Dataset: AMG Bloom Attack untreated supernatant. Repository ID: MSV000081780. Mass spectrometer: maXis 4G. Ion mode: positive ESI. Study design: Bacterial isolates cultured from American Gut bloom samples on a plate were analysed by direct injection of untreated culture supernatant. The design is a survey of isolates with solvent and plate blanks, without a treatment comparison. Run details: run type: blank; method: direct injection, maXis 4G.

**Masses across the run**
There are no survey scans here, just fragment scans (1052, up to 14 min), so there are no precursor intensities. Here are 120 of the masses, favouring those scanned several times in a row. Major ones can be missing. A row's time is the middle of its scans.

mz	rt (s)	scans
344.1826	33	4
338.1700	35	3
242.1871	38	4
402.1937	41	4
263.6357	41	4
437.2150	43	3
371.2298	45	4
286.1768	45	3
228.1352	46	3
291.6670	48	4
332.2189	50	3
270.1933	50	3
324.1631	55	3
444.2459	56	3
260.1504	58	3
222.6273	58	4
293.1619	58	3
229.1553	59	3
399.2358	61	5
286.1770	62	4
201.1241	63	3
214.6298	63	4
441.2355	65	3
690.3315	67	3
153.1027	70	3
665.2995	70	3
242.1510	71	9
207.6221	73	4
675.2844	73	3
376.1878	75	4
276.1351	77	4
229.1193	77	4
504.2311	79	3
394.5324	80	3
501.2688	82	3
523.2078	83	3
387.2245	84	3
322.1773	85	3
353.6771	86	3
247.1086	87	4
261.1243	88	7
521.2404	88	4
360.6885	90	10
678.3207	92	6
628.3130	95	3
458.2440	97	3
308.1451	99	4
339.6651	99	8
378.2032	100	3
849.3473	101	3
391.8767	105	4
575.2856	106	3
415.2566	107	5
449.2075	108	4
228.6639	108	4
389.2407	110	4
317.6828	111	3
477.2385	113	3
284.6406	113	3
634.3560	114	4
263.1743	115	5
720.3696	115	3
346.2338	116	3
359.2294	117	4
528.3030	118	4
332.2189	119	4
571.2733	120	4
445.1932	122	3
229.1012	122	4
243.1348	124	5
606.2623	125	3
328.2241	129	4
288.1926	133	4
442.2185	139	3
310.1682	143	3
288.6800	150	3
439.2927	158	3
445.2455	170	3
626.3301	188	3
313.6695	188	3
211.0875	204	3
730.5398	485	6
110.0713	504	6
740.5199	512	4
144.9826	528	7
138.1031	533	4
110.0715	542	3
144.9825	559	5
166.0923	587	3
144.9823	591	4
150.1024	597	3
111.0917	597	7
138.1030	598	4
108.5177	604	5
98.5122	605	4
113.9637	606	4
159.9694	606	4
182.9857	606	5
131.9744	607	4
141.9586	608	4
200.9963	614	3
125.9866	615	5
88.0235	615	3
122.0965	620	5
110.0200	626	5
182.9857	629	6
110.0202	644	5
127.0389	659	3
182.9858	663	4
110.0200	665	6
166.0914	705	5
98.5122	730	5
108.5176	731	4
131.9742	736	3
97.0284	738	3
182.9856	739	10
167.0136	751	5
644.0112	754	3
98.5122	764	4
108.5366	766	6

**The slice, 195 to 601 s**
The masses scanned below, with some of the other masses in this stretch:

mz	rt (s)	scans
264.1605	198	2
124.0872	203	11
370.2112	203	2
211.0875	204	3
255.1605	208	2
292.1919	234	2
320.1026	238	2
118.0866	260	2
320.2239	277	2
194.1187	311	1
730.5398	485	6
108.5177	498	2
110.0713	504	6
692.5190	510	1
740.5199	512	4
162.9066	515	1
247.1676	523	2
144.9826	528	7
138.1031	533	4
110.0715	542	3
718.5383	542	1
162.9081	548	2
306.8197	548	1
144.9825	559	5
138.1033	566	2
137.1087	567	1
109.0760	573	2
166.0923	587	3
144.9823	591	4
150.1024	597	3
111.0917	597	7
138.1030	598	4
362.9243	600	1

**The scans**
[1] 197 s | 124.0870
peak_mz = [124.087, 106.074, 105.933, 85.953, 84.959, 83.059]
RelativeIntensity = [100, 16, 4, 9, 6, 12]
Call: Best ion formula, uncertain: C6H10N3+.

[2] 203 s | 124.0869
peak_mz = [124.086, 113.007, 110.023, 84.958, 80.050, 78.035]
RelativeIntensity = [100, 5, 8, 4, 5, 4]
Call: Assigned product ions: 80.050 C5H6N+, 78.035 C5H4N+. C6H10N3+; most likely C6H9N3 as [M+H]+. No structure assigned.

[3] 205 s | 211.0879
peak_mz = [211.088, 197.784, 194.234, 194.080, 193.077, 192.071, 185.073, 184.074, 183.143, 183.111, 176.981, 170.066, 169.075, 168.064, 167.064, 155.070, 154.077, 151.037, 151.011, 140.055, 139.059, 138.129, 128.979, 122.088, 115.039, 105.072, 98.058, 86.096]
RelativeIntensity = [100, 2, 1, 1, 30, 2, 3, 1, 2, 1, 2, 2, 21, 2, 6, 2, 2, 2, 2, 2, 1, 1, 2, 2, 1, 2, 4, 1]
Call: C13H11N2O+; most likely C13H10N2O as [M+H]+. No structure assigned. A better scan would help confirm this.
Candidates for C13H10N2O [M+H]+, with the chance of each:
- 1-acetyl beta carboline, CC(=O)c1nccc2c1[nH]c1ccccc12 0.38
- 1-(9H-pyrido[3,4-b]indol-3-yl)ethanone, CC(=O)c1cc2c(cn1)[nH]c1ccccc12 0.03
- something else 0.59

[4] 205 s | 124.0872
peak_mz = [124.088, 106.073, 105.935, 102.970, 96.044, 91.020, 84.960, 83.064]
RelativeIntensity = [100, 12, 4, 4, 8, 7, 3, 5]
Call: Best ion formula, uncertain: C6H10N3+.

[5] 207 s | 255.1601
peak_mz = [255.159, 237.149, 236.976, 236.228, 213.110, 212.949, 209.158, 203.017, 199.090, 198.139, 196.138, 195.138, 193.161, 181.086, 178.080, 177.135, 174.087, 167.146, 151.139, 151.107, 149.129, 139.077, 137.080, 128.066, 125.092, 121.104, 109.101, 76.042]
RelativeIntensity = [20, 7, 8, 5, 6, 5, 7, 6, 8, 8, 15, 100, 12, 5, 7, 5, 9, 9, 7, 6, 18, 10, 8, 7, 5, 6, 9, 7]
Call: C14H23O4+; most likely C14H22O4 as [M+H]+. No structure assigned.

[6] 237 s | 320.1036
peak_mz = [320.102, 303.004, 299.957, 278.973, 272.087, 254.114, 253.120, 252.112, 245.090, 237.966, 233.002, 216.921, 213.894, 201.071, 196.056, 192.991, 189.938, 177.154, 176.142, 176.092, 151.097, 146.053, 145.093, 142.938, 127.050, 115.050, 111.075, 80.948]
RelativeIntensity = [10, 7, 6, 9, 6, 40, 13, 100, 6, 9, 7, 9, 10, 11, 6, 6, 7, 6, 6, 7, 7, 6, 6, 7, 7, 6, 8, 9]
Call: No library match. No confident formula. By mass alone: 127.050 C5H7N2O2+, 115.050 C4H7N2O2+.

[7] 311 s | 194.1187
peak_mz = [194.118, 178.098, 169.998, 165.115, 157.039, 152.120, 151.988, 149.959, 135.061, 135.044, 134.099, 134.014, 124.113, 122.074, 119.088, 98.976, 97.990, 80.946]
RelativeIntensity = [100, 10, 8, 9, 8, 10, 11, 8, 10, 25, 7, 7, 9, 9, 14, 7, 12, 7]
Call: Assigned product ions: 135.044 C8H7O2+, 124.113 C8H14N+. Best ion formula, uncertain: C11H16NO2+.

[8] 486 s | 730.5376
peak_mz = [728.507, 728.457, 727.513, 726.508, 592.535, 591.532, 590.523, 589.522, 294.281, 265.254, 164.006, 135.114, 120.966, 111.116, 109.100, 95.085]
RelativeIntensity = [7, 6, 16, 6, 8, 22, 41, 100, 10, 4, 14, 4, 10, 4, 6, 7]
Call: Fragment formulas: 591.532 C38H71O4+, 589.522 C38H69O4+, 294.281 C19H36NO+, 95.085 C7H11+. Level 3: PE 35:2 | C40H76NO8P | [M+H]+. Sum composition; the individual chains are not resolved.

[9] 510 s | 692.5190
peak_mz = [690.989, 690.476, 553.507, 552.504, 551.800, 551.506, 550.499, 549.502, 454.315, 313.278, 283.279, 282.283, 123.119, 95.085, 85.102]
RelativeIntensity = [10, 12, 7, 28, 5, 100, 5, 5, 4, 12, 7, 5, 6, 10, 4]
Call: C37H75NO8P+; most likely C37H74NO8P as [M+H]+. No structure assigned. A better scan would help confirm this.

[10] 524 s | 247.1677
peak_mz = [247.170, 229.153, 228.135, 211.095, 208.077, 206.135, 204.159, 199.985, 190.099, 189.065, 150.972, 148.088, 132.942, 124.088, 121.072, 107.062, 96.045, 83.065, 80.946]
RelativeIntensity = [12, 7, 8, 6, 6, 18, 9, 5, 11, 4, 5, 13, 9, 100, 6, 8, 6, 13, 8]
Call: Assigned ions: 148.088 C8H10N3+, 124.088 C6H10N3+. The ion is C12H19N6+.

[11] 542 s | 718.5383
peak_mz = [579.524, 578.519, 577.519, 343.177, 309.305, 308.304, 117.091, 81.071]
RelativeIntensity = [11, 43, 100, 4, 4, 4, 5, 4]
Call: Assigned product ions: 577.519 C37H69O4+, 117.091 C6H13O2+. PE 34:1, C39H76NO8P, [M+H]+; phosphatidylethanolamine by its class-specific fragments.

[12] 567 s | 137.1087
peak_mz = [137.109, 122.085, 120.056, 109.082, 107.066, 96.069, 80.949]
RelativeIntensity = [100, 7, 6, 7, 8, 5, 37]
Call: Best ion formula, uncertain: C8H13N2+. A better scan would help confirm this.

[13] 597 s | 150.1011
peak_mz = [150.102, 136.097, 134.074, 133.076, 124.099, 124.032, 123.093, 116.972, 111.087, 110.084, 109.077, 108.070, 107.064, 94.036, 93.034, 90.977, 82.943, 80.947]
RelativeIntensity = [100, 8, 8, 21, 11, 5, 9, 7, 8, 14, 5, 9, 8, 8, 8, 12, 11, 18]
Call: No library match. No confident formula. By mass alone: 136.097 C5H14NO3+, 133.076 C8H9N2+.

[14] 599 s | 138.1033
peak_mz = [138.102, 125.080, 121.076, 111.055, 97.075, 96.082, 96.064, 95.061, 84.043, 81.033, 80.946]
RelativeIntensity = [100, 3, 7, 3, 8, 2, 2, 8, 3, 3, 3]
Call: Fragment formulas: 121.076 C7H9N2+, 97.075 C5H9N2+, 95.061 C5H7N2+. The ion is C7H12N3+.

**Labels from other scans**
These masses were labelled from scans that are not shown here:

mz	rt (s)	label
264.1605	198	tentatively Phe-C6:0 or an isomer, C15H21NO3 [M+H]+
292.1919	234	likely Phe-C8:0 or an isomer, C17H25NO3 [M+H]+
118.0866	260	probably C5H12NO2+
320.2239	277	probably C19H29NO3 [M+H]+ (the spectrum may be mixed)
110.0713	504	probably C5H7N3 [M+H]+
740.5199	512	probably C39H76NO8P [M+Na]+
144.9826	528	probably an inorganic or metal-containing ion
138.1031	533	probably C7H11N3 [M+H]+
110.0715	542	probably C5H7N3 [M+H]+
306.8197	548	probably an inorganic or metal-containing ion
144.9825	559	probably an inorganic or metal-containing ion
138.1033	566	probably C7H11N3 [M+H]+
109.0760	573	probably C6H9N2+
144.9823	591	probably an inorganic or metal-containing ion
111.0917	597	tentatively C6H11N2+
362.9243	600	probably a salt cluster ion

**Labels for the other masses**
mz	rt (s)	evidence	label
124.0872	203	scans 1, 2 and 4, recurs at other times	probably C6H9N3 [M+H]+ (perhaps background, or a peak's tail)
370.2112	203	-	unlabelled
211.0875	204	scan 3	probably C13H10N2O [M+H]+
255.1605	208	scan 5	probably C14H22O4 [M+H]+
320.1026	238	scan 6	unlabelled
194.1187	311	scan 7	tentatively C11H16NO2+
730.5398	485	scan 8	PE 35:2, C40H76NO8P [M+H]+
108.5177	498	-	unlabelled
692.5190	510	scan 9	probably C37H74NO8P [M+H]+
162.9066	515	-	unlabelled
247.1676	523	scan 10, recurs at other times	C12H19N6+ (perhaps background, or a peak's tail)
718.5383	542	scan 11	PE 34:1, C39H76NO8P [M+H]+
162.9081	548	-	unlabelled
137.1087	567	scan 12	tentatively C8H13N2+
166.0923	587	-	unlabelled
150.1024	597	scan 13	unlabelled
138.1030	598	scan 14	C7H12N3+